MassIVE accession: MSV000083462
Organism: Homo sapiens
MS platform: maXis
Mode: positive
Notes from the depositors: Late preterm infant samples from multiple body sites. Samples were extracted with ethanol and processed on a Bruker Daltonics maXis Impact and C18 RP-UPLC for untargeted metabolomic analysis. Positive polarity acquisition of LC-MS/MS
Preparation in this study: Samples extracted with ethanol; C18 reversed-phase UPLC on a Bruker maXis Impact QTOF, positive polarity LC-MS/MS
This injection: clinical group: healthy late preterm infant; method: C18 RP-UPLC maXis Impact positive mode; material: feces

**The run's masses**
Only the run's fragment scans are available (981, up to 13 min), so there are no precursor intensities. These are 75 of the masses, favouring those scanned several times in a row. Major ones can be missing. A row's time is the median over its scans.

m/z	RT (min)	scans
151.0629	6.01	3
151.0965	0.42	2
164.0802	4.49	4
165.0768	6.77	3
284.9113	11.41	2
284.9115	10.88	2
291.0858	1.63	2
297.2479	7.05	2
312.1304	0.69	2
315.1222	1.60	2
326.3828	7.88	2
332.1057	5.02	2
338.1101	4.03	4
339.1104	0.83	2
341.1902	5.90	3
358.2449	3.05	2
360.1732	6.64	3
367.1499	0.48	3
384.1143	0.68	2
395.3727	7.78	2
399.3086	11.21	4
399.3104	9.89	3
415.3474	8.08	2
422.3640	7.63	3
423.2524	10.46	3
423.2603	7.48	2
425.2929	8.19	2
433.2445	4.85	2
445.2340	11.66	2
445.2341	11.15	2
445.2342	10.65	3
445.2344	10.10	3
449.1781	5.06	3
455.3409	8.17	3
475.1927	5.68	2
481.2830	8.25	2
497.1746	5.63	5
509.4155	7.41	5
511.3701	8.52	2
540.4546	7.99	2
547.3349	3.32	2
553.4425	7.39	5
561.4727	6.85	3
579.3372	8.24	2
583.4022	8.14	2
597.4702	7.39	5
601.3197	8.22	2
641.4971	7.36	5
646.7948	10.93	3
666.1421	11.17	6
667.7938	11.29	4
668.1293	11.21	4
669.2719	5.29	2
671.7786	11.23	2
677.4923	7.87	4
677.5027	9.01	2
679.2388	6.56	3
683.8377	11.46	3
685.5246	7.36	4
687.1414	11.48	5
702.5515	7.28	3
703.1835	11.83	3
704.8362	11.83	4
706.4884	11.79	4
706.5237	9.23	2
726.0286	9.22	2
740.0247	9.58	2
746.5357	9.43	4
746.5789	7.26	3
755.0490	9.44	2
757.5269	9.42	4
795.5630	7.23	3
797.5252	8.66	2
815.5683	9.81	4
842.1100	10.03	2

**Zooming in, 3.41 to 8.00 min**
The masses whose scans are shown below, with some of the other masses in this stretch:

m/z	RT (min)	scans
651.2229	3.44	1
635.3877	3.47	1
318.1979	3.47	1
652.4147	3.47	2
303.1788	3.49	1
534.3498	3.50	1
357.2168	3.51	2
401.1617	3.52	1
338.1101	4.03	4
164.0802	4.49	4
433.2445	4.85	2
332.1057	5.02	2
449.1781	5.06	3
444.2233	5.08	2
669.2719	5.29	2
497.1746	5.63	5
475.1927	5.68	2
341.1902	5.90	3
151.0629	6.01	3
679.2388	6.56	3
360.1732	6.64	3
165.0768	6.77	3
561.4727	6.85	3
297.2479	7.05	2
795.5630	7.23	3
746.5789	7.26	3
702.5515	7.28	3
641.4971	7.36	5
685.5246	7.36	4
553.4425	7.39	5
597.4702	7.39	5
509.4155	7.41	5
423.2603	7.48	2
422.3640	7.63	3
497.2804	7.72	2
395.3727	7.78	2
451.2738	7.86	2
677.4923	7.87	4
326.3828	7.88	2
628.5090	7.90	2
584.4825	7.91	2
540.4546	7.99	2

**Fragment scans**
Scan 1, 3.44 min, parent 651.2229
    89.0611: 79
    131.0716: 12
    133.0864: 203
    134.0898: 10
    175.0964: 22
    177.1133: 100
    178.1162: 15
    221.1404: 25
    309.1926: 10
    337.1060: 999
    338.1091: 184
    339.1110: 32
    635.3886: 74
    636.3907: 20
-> Tentative composition C36H36NaO10+. Estimated probability 0.83.

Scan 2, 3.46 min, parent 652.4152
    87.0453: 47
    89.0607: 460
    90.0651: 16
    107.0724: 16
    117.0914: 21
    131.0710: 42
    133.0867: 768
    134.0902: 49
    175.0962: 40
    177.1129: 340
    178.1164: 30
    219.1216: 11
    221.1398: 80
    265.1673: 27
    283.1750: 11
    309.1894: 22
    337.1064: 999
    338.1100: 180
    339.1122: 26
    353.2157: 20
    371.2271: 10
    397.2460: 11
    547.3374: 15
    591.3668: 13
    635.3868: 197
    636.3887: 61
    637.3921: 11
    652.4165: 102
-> Ion formula C28H62NO15+; adduct and structure open. Estimated probability 0.98.
Annotated peaks:
- 87.0453: C4H7O2+
- 89.0607: C4H9O2+
- 131.0710: C6H11O3+
- 133.0867: C6H13O3+
- 175.0962: C8H15O4+
- 177.1129: C8H17O4+
- 221.1398: C10H21O5+
- 635.3868: C28H59O15+ loss of NH3
- 652.4165: precursor

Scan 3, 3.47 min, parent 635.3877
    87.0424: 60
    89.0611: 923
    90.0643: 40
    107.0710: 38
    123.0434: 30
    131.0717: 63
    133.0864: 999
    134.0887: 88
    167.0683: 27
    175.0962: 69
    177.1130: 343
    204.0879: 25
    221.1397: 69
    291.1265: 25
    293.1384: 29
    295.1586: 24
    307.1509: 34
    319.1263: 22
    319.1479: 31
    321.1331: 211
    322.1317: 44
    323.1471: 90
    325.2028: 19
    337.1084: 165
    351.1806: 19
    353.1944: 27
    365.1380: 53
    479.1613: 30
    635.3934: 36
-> Likely HO-PEG14-OH, OCCOCCOCCOCCOCCOCCOCCOCCOCCOCCOCCOCCOCCOCCO (C28H58O15, [M+H]+). Estimated probability 0.80.
Annotated peaks:
- 89.0611: C4H9O2+ (*CCOCCO)
- 131.0717: C6H11O3+
- 133.0864: C6H13O3+ (*CCOCCOCCO)
- 175.0962: C8H15O4+
- 177.1130: C8H17O4+ (*CCOCCOCCOCCO)
- 221.1397: C10H21O5+ (*CCOCCOCCOCCOCCO)
- 321.1331: C17H21O6+
- 635.3934: precursor
Possible structures for C28H58O15 [M+H]+ (probability):
- HO-PEG14-OH, OCCOCCOCCOCCOCCOCCOCCOCCOCCOCCOCCOCCOCCOCCO: 0.80
- other: 0.20

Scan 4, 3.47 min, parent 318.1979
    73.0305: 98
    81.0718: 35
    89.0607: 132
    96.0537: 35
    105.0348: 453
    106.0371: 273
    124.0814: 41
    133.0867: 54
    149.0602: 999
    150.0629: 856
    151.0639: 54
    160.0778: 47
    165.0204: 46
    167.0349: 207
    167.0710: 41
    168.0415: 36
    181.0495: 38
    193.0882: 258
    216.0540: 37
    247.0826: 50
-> Fragments with one fitting formula: 89.0607 C4H9O2+, 73.0305 C3H5O2+.

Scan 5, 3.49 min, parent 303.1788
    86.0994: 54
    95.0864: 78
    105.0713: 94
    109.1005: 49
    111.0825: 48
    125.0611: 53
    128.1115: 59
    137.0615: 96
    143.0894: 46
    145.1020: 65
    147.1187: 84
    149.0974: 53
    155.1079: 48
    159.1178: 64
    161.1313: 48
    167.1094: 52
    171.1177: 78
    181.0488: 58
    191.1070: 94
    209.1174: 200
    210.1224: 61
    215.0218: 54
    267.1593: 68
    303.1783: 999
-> C13H28NaO6+; most likely C13H28O6 as [M+Na]+. No structure assigned. Another ion of the same compound would help confirm this. Estimated probability 0.71.
Annotated peaks:
- 95.0864: C7H11+
- 105.0713: C8H9+
- 111.0825: C7H11O+
- 125.0611: C7H9O2+
- 137.0615: C8H9O2+
- 145.1020: C11H13+
- 147.1187: C11H15+
- 149.0974: C10H13O+
- 155.1079: C9H15O2+
- 159.1178: C12H15+
- 303.1783: precursor

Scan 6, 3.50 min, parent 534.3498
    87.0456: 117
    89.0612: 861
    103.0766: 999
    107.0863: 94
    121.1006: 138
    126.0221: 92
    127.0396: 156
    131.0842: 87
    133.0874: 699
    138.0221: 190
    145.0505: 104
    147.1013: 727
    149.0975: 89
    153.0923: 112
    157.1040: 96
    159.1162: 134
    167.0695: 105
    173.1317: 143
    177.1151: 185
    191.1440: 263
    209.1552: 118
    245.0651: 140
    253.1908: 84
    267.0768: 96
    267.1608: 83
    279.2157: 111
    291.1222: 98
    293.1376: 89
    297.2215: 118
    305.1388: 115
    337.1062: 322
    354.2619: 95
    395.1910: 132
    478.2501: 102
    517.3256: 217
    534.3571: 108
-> Tentative composition C23H52NO12+. Estimated probability 0.68. Class: Organooxygen compounds.
Annotated peaks:
- 87.0456: C4H7O2+
- 89.0612: C4H9O2+
- 103.0766: C5H11O2+
- 107.0863: C8H11+
- 121.1006: C9H13+
- 127.0396: C6H7O3+
- 131.0842: C10H11+
- 133.0874: C6H13O3+
- 145.0505: C6H9O4+
- 147.1013: C7H15O3+
- 149.0975: C10H13O+
- 153.0923: C9H13O2+
- 159.1162: C12H15+
- 167.0695: C9H11O3+
- 173.1317: C13H17+
- 191.1440: C13H19O+
- 209.1552: C13H21O2+
- 245.0651: C10H13O7+
- 267.1608: C15H23O4+
- 279.2157: C14H31O5+
- 291.1222: C16H19O5+
- 293.1376: C16H21O5+
- 354.2619: C20H36NO4+
- 517.3256: C23H49O12+ loss of NH3

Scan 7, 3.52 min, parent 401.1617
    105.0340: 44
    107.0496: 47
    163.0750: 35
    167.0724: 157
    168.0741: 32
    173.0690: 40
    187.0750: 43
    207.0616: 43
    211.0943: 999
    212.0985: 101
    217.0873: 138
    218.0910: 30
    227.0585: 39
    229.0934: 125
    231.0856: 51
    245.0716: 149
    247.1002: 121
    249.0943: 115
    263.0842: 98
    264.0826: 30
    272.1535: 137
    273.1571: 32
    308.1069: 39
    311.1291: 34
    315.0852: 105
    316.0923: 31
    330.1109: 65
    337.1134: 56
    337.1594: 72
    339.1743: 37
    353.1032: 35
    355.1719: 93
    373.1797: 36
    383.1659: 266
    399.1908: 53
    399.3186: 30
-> Tentative composition C22H25O7+. Much of the strong signal is not assigned to this ion.

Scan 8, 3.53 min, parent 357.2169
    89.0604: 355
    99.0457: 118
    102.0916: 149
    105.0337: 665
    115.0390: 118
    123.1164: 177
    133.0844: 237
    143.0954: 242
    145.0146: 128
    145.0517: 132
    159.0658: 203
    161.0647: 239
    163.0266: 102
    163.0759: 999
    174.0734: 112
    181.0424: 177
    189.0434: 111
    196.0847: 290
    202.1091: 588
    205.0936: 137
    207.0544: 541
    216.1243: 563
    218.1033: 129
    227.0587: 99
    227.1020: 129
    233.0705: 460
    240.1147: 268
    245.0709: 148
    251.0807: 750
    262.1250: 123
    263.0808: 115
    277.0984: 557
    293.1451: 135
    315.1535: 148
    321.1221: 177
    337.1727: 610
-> Fragments with one fitting formula: 89.0604 C4H9O2+.

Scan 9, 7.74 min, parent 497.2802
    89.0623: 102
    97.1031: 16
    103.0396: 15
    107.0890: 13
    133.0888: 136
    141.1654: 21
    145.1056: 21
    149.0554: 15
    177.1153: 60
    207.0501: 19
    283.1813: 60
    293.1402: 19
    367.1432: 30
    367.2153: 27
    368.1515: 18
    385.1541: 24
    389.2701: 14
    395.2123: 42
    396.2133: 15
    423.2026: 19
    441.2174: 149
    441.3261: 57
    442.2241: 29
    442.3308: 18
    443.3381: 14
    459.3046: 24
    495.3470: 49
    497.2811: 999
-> Neutral losses: C4H8 to 441.2174. Fragments with one fitting formula: 141.1654 C10H21+, 97.1031 C7H13+.

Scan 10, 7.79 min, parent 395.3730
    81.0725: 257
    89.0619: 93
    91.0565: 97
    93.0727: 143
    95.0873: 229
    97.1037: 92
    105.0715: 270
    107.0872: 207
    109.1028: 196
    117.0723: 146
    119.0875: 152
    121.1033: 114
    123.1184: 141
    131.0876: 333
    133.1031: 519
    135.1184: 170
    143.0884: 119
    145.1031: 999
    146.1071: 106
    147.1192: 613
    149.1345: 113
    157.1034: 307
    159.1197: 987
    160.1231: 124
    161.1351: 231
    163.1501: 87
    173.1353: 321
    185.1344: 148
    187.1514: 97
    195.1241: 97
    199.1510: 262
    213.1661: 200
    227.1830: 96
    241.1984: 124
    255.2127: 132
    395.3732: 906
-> Tentative composition C29H47+. This scan alone may not settle the call. Estimated probability 0.90.
Annotated peaks:
- 95.0873: C7H11+
- 105.0715: C8H9+
- 107.0872: C8H11+
- 109.1028: C8H13+
- 119.0875: C9H11+
- 121.1033: C9H13+
- 123.1184: C9H15+
- 131.0876: C10H11+
- 133.1031: C10H13+
- 135.1184: C10H15+
- 145.1031: C11H13+
- 147.1192: C11H15+
- 149.1345: C11H17+
- 157.1034: C12H13+
- 163.1501: C12H19+
- 185.1344: C14H17+
- 199.1510: C15H19+
- 213.1661: C16H21+
- 241.1984: C18H25+
- 255.2127: C19H27+
- 395.3732: precursor

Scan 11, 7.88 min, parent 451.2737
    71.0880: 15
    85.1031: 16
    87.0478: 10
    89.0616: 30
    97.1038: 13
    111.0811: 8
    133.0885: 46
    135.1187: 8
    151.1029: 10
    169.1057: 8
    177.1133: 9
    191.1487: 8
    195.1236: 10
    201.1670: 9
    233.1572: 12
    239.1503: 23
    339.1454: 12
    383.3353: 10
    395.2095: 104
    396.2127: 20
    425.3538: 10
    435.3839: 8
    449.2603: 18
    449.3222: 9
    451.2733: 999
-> Tentative composition C23H40NaO7+. Another ion of the same compound would help confirm this. Estimated probability 0.67.
Annotated peaks:
- 85.1031: C6H13+
- 89.0616: C4H9O2+
- 111.0811: C7H11O+
- 135.1187: C10H15+
- 177.1133: C8H17O4+
- 195.1236: C8H19O5+
- 239.1503: C10H23O6+
- 339.1454: C15H24NaO7+
- 395.2095: C19H32NaO7+ loss of C4H8
- 451.2733: precursor

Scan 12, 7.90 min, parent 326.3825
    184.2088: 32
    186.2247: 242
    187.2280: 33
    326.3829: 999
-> Ion formula C22H48N+; adduct and structure open. This scan alone may not settle the call.

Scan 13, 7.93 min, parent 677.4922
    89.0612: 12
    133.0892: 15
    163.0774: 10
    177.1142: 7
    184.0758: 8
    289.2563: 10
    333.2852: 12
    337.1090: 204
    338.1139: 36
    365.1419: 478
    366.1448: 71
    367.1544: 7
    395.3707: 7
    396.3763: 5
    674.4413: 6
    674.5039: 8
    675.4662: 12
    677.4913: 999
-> Tentative composition C34H70NaO11+. Another ion of the same compound would help confirm this. Estimated probability 0.53.

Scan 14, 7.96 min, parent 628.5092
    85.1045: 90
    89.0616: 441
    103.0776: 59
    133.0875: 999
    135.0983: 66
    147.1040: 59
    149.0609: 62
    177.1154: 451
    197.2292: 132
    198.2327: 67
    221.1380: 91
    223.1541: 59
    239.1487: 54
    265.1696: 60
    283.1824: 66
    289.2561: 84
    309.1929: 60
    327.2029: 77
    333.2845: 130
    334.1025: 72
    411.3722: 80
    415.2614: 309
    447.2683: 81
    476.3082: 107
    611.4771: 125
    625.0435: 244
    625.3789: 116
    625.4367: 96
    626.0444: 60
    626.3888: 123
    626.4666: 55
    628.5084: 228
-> Tentative composition C32H70NO10+. This scan alone may not settle the call. Estimated probability 0.70.
Annotated peaks:
- 89.0616: C4H9O2+
- 103.0776: C5H11O2+
- 133.0875: C6H13O3+
- 149.0609: C9H9O2+
- 197.2292: C14H29+
- 221.1380: C10H21O5+
- 223.1541: C10H23O5+
- 239.1487: C10H23O6+
- 289.2561: C20H33O+
- 309.1929: C14H29O7+
- 327.2029: C14H31O8+
- 611.4771: C32H67O10+ loss of NH3
- 628.5084: precursor

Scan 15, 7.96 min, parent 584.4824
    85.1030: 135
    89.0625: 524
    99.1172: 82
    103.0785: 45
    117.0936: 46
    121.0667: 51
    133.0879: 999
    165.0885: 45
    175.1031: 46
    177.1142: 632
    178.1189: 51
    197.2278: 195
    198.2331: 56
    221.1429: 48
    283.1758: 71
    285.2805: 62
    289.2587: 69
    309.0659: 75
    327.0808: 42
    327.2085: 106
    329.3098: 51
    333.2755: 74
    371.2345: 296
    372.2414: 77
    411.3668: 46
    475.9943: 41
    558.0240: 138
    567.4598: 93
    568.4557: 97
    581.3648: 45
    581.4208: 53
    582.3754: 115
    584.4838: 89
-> Tentative composition C30H66NO9+. This scan alone may not settle the call. Estimated probability 0.65.
Annotated peaks:
- 85.1030: C6H13+
- 99.1172: C7H15+
- 121.0667: C8H9O+
- 133.0879: C6H13O3+
- 177.1142: C8H17O4+
- 197.2278: C14H29+
- 283.1758: C12H27O7+
- 285.2805: C18H37O2+
Possible structures for C30H62O9 [M+NH4]+ (probability):
- CCCCCCCCCCCCCCOCCOCCOCCOCCOCCOCCOCCOCCO: 0.31
- other: 0.69

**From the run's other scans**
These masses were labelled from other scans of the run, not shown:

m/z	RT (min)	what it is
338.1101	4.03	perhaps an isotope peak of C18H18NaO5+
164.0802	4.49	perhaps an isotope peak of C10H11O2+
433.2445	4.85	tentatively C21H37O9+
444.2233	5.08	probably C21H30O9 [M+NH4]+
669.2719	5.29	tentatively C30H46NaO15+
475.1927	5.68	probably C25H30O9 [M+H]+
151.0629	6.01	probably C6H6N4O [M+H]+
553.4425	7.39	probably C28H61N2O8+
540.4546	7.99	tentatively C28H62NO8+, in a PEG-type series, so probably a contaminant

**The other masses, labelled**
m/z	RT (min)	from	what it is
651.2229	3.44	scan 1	tentatively C36H36NaO10+
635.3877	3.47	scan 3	likely HO-PEG14-OH, C28H58O15 [M+H]+, usually a lab contaminant
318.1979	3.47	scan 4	not assigned
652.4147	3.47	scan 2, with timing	probably [M+NH4]+ of the molecule that gives 635.3877 (likely HO-PEG14-OH), usually a lab contaminant
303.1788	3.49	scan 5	probably C13H28O6 [M+Na]+
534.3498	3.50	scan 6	tentatively C23H52NO12+
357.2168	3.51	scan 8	not assigned
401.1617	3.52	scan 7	tentatively C22H25O7+ (the spectrum may be mixed)
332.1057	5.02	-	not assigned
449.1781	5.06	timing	probably [M+Na]+ of the molecule that gives 444.2233 (C21H30O9)
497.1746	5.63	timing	probably [M+Na]+ of the molecule that gives 475.1927 (C25H30O9)
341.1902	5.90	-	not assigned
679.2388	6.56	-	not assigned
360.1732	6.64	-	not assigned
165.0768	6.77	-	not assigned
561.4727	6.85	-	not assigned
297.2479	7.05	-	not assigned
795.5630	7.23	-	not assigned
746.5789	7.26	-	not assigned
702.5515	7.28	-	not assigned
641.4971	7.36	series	probably an ethoxylated polymer, in a series with steps of C2H4O
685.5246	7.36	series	probably an ethoxylated polymer, in a series with steps of C2H4O
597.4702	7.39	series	probably an ethoxylated polymer, in a series with steps of C2H4O
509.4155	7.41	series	probably an ethoxylated polymer, in a series with steps of C2H4O
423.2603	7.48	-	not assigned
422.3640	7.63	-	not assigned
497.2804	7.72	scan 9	not assigned
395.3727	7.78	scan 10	tentatively C29H47+
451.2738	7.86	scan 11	tentatively C23H40NaO7+
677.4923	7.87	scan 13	tentatively C34H70NaO11+
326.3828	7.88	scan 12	probably C22H48N+
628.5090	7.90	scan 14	tentatively C32H70NO10+, in a PEG-type series, so probably a contaminant
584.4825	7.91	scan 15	tentatively C30H66NO9+, in a PEG-type series, so probably a contaminant

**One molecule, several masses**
- At 3.47 min, 2 masses probably come from one molecule, likely HO-PEG14-OH (C28H58O15), usually a lab contaminant: 635.3877 [M+H]+ and 652.4147 [M+NH4]+.
- At 5.08 min, 2 masses probably come from one molecule, C21H30O9: 444.2233 [M+NH4]+ and 449.1781 [M+Na]+.
- At 5.68 min, 2 masses probably come from one molecule, C25H30O9: 475.1927 [M+H]+ and 497.1746 [M+Na]+.